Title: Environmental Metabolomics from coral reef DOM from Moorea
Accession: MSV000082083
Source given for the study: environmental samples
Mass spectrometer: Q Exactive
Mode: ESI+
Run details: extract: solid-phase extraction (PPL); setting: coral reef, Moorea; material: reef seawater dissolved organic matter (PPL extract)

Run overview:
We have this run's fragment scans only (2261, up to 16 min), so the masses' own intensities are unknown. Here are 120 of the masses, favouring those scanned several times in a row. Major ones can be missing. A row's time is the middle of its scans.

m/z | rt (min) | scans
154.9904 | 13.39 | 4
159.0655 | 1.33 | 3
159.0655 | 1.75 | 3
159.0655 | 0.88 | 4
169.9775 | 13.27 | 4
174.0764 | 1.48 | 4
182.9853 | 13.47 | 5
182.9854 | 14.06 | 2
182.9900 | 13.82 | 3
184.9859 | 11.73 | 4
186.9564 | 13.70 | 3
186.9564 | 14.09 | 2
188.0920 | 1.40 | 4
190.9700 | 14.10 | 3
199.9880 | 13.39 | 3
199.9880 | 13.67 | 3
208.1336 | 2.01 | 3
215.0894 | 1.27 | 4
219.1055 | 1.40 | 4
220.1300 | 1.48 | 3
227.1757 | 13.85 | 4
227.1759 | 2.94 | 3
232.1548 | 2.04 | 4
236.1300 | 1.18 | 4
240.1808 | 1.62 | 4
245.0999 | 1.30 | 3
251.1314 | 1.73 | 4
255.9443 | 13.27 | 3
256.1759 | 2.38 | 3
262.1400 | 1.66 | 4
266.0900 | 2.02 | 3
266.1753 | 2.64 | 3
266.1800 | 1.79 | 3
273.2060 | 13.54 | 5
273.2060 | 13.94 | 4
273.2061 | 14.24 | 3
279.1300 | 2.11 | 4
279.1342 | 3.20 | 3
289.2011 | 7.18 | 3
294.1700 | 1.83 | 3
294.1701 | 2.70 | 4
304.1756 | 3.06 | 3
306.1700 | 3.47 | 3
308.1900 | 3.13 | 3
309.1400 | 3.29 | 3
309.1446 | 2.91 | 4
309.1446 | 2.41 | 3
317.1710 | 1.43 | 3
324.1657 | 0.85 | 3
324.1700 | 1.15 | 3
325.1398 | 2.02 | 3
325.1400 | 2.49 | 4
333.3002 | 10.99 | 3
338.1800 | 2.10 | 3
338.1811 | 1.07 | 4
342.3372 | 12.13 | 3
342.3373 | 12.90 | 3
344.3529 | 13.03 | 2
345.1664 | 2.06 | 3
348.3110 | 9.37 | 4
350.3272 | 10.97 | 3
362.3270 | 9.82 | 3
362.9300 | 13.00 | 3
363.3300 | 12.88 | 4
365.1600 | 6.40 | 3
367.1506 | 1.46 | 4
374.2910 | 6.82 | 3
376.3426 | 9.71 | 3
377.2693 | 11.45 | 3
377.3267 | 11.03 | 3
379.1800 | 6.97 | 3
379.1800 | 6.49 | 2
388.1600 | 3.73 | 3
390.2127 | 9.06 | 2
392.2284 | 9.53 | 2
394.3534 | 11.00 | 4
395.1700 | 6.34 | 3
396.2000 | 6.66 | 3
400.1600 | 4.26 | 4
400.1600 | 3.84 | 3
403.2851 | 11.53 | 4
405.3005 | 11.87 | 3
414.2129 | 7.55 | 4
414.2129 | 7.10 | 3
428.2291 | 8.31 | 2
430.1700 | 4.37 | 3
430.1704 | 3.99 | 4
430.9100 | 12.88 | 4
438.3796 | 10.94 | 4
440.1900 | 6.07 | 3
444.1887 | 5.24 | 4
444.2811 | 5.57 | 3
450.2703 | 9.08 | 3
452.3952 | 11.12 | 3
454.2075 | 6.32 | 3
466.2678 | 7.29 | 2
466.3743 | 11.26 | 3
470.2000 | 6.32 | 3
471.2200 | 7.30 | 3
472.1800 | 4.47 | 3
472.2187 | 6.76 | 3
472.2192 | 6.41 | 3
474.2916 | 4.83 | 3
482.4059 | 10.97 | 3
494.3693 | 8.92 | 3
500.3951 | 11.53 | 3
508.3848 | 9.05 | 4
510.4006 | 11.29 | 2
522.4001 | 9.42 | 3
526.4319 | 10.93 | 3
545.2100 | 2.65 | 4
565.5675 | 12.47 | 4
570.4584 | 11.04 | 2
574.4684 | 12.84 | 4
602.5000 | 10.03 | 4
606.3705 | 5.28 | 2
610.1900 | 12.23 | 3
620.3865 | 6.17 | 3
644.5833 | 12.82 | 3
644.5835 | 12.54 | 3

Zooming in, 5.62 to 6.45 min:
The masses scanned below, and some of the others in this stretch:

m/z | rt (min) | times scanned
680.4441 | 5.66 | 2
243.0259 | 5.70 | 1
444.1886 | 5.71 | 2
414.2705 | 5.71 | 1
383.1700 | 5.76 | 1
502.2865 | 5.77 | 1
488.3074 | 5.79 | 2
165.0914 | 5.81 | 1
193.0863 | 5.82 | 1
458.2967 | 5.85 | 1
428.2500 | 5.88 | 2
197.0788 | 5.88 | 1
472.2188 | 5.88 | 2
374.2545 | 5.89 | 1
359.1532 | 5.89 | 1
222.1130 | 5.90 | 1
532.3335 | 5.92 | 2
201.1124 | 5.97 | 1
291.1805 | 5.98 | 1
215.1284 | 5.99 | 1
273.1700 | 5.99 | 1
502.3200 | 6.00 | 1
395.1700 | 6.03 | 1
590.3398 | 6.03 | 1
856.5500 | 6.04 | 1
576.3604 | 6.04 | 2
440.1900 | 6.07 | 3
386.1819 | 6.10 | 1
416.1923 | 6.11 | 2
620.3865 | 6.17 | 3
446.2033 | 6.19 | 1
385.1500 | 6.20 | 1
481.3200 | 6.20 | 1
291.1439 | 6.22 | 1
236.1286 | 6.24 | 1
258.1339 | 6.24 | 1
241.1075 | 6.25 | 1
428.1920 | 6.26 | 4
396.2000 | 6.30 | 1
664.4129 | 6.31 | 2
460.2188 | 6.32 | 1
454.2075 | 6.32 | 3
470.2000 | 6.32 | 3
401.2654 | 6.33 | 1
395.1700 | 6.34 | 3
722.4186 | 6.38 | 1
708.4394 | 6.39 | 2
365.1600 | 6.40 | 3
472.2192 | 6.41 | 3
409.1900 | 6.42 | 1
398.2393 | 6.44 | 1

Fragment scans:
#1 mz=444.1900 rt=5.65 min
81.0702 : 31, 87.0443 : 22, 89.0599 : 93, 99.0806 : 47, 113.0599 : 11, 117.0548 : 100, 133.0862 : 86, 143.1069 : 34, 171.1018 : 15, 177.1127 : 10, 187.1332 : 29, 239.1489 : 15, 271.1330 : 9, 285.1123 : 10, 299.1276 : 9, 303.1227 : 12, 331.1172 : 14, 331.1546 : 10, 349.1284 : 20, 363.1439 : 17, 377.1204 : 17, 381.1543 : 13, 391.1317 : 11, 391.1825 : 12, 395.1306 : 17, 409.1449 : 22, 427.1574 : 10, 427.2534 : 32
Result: Small ions: 143.1069 C8H15O2+, 133.0862 C6H13O3+, 117.0548 C5H9O3+, 99.0806 C6H11O+, 89.0599 C4H9O2+. Often a marker: 133.0862 (polyethylene glycol unit), 89.0599 (polyethylene glycol unit); isomers are possible. Candidate ion formulas, none certain: C19H31N3O7P+, score 0.30. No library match.

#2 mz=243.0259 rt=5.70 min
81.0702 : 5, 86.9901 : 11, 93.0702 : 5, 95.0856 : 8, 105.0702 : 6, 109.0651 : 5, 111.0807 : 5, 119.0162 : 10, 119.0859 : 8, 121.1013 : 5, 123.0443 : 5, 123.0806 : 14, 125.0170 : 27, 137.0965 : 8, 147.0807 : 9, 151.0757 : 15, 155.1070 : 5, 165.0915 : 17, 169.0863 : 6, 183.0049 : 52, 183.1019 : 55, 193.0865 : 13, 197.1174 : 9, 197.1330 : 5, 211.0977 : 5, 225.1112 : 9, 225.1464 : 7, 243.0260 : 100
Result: Precursor loses C2H4O2 to 183.0049. Small ions: 123.0443 C7H7O2+. Formula: undetermined. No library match.

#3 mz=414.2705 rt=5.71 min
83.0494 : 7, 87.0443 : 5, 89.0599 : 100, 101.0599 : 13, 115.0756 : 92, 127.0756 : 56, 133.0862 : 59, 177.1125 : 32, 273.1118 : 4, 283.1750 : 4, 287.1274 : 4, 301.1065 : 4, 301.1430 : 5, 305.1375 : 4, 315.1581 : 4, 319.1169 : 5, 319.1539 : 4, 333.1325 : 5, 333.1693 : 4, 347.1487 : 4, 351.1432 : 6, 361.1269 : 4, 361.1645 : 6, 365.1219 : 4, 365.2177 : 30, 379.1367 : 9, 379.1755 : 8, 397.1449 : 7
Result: C18H40NO9+; most likely C18H36O9 as [M+NH4]+. No structure assigned.

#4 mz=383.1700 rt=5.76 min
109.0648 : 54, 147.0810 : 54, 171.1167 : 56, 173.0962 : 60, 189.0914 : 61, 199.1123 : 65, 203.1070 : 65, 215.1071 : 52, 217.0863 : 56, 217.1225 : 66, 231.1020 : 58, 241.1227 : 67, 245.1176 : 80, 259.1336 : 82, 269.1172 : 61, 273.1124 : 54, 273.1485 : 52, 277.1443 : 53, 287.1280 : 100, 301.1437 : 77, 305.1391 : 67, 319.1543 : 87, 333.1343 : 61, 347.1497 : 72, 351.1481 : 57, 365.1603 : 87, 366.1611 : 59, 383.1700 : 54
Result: C19H27O8+; most likely C19H26O8 as [M+H]+. No structure assigned.

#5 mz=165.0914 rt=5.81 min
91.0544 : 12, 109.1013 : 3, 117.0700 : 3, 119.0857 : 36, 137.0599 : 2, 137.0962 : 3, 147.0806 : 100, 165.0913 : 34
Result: Composition C10H13O2+; not identified further.

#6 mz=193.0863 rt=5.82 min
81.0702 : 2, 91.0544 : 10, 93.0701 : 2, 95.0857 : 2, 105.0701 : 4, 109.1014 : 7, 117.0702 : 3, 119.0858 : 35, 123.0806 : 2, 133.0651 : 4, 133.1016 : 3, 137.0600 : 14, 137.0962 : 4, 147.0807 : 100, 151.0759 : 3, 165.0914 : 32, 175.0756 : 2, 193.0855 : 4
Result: Composition C11H13O3+; not identified further.

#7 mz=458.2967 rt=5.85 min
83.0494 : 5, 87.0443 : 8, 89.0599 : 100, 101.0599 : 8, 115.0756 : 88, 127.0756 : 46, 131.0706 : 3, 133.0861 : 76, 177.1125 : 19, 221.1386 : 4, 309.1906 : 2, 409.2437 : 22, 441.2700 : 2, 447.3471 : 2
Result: C20H44NO10+; most likely C20H40O10 as [M+NH4]+. No structure assigned.

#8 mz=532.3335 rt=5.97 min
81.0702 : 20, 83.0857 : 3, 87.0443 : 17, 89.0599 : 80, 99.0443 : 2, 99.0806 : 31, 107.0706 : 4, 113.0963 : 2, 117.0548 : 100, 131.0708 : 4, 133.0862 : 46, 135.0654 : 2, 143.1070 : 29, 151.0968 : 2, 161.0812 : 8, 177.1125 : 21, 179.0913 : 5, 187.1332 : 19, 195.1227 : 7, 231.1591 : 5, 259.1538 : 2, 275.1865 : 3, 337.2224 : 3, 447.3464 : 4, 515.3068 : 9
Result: C23H50NO12+; most likely C23H46O12 as [M+NH4]+. No structure assigned.

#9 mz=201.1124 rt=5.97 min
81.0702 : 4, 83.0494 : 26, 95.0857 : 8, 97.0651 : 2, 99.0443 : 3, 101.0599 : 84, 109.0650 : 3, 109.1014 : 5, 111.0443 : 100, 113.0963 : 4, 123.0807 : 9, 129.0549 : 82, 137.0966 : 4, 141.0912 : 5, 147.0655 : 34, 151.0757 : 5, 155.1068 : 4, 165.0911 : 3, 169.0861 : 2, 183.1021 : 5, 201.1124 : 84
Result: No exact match. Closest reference: adipic acid, O=C(O)CCCCC(=O)O ([M+H]+ 147.0652), shifted by +54.0470 (+C4H6). That gives C10H16O4 ([M+H]+). The formula is firmer than the structure.

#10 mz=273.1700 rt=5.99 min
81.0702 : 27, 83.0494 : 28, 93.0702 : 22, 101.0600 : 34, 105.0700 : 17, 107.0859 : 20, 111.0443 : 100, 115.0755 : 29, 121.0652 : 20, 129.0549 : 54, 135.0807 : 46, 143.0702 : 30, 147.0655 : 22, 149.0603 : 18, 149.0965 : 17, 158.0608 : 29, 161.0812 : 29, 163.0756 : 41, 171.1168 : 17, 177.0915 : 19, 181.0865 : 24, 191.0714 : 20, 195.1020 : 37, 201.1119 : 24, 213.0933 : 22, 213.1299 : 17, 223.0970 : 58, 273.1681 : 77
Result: Small ions: 161.0812 C7H13O4+, 129.0549 C6H9O3+, 115.0755 C6H11O2+, 111.0443 C6H7O2+, 101.0600 C5H9O2+. Formula: undetermined. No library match.

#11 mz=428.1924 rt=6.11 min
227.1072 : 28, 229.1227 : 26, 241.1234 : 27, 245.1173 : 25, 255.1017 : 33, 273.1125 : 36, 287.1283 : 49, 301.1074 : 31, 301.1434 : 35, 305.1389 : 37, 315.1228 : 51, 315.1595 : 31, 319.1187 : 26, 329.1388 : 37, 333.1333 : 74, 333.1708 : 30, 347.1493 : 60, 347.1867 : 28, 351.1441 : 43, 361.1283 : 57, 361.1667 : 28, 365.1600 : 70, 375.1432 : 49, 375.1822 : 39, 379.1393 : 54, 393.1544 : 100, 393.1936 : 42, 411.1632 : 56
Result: C20H30NO9+; most likely C20H26O9 as [M+NH4]+. No structure assigned.

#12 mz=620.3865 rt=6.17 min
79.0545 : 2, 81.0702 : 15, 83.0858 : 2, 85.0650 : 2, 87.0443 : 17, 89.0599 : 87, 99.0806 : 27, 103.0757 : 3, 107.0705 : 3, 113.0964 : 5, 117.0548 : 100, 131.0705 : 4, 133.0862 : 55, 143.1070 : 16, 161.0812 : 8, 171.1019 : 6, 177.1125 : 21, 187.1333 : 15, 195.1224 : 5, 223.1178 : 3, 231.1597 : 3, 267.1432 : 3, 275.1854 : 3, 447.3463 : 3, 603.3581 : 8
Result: C27H58NO14+; most likely C27H54O14 as [M+NH4]+. No structure assigned.

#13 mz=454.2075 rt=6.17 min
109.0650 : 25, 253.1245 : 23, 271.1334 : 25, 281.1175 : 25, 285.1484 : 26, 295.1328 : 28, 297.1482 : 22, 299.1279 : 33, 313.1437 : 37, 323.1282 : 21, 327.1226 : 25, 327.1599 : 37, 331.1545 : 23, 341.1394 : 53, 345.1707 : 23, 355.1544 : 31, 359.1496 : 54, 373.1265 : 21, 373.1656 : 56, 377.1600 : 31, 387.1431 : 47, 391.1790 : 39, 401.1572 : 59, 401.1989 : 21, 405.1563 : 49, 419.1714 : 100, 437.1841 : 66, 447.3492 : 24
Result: C22H32NO9+; most likely C22H28O9 as [M+NH4]+. No structure assigned.

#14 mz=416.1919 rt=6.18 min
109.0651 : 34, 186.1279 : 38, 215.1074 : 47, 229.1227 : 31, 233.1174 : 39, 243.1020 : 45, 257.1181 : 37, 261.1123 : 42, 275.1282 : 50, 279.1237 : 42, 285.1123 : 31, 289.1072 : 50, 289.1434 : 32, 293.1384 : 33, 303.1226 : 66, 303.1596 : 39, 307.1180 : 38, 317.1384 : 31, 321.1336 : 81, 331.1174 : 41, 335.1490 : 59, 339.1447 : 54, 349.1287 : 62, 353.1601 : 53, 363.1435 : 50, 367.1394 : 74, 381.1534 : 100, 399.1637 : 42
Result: Composition C19H30NO9+; not identified further.

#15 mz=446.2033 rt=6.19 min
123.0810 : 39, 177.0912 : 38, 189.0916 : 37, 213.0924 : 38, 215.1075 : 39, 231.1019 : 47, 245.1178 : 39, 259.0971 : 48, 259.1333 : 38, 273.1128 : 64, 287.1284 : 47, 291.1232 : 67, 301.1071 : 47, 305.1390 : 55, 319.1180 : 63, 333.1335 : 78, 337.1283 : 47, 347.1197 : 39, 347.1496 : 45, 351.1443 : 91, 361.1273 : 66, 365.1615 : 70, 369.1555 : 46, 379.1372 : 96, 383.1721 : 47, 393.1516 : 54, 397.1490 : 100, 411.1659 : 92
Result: Precursor loses H2O + NH3 to 411.1659. C20H32NO10+; most likely C20H28O10 as [M+NH4]+. No structure assigned.

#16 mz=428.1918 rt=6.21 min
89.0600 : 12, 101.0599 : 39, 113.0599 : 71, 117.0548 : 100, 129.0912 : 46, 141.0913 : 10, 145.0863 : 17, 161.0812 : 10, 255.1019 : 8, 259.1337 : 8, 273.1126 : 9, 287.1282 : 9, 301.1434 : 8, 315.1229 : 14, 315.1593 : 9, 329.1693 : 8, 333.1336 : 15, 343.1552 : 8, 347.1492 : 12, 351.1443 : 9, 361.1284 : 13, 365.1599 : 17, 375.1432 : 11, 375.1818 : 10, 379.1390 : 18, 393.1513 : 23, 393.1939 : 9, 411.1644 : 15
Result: C20H30NO9+; most likely C20H26O9 as [M+NH4]+. No structure assigned.

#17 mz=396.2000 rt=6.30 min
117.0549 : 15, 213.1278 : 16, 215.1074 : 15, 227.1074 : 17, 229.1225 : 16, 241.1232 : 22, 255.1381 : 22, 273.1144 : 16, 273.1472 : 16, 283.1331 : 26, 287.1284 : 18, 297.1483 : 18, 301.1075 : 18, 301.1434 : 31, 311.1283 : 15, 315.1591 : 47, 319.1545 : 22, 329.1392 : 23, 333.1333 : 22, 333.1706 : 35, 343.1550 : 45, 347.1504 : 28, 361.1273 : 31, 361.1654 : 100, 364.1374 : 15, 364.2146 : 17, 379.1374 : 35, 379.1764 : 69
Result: C20H30NO7+; most likely C20H26O7 as [M+NH4]+. No structure assigned.

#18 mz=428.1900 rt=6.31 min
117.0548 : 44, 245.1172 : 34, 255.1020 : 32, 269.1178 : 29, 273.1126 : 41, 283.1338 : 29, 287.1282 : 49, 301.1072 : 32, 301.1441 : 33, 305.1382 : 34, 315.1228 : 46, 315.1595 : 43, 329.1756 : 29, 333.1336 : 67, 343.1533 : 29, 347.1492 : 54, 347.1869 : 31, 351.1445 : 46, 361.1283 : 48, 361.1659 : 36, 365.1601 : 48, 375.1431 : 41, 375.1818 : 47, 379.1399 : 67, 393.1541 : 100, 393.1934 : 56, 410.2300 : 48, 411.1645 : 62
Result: C20H30NO9+; most likely C20H26O9 as [M+NH4]+. No structure assigned.

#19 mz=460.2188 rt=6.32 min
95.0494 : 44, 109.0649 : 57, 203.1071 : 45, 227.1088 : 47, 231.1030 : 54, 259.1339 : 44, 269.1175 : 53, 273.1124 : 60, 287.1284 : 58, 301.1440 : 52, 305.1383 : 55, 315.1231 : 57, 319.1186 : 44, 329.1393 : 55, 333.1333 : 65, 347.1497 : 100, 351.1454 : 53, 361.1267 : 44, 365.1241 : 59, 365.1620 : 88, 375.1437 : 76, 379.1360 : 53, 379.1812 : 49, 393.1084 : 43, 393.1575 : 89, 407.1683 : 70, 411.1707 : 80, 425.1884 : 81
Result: C21H34NO10+; most likely C21H30O10 as [M+NH4]+. No structure assigned.

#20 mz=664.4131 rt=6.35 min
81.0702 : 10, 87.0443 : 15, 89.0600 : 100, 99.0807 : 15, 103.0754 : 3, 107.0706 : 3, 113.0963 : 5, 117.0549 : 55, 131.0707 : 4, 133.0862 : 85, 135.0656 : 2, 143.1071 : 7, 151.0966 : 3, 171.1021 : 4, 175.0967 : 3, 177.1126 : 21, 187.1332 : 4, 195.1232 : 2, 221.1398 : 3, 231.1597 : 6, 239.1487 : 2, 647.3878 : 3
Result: C29H62NO15+; most likely C29H58O15 as [M+NH4]+. No structure assigned.

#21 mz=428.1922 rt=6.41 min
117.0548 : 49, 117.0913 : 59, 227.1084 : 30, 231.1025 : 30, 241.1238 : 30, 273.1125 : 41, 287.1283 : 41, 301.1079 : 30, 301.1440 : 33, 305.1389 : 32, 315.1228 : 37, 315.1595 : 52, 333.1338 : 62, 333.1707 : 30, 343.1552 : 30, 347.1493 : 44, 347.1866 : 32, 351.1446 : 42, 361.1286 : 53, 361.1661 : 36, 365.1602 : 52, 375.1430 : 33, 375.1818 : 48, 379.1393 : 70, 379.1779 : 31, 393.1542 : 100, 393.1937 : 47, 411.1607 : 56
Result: C20H30NO9+; most likely C20H26O9 as [M+NH4]+. No structure assigned.

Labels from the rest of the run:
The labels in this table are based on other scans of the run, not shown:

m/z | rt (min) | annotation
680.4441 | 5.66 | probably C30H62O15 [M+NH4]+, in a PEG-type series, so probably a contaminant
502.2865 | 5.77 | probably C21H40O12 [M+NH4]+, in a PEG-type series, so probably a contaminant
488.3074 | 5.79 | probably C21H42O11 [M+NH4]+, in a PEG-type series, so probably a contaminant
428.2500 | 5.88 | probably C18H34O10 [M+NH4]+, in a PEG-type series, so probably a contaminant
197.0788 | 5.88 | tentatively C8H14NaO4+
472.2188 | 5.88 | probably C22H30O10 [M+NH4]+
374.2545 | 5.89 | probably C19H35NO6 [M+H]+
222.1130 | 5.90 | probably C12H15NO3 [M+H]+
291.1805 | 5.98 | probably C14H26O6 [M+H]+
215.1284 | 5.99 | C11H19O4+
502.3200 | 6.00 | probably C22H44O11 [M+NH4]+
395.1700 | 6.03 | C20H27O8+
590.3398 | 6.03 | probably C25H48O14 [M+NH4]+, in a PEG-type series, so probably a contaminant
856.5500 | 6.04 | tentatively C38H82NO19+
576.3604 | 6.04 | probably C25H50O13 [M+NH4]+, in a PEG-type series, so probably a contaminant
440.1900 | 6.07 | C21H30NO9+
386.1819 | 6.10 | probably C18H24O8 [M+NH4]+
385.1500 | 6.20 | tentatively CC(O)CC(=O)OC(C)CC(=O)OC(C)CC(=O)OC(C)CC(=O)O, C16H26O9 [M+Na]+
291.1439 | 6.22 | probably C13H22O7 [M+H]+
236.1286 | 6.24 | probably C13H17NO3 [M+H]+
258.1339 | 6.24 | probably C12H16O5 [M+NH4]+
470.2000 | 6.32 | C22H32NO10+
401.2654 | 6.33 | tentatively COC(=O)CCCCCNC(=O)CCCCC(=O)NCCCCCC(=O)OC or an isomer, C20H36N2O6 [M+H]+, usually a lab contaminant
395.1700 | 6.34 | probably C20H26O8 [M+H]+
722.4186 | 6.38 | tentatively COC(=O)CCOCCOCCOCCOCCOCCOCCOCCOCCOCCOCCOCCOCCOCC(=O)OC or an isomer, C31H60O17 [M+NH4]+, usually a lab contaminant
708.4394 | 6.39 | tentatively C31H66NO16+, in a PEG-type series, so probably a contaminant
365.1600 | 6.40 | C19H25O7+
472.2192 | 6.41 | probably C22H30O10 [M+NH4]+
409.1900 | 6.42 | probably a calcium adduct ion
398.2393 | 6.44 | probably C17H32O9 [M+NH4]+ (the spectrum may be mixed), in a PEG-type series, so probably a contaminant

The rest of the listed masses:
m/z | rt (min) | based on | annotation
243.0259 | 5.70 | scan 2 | unlabelled
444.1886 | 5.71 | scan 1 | unlabelled
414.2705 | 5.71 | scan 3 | probably C18H36O9 [M+NH4]+, in a PEG-type series, so probably a contaminant
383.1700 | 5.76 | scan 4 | probably C19H26O8 [M+H]+
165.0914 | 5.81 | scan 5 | C10H13O2+
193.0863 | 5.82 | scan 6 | C11H13O3+
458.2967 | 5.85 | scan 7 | probably C20H40O10 [M+NH4]+, in a PEG-type series, so probably a contaminant
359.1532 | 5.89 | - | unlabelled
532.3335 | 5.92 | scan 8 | probably C23H46O12 [M+NH4]+, in a PEG-type series, so probably a contaminant
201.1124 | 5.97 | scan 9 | probably C10H16O4 [M+H]+
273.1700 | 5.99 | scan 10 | unlabelled
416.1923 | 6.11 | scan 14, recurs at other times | C19H30NO9+ (perhaps background, or a peak's tail)
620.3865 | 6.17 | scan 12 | probably C27H54O14 [M+NH4]+, in a PEG-type series, so probably a contaminant
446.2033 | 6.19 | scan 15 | probably C20H28O10 [M+NH4]+
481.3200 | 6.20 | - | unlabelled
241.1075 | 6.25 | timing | probably [M+H]+ of the molecule that gives 258.1339 (C12H16O5)
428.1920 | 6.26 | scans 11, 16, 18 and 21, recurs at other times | probably C20H26O9 [M+NH4]+ (perhaps background, or a peak's tail)
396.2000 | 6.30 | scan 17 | probably C20H26O7 [M+NH4]+
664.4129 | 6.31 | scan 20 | probably C29H58O15 [M+NH4]+, in a PEG-type series, so probably a contaminant
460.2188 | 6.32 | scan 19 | probably C21H30O10 [M+NH4]+
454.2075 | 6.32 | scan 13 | probably C22H28O9 [M+NH4]+

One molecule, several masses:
- At 6.24 min, 2 masses probably come from one molecule, C12H16O5: 258.1339 [M+NH4]+ and 241.1075 [M+H]+.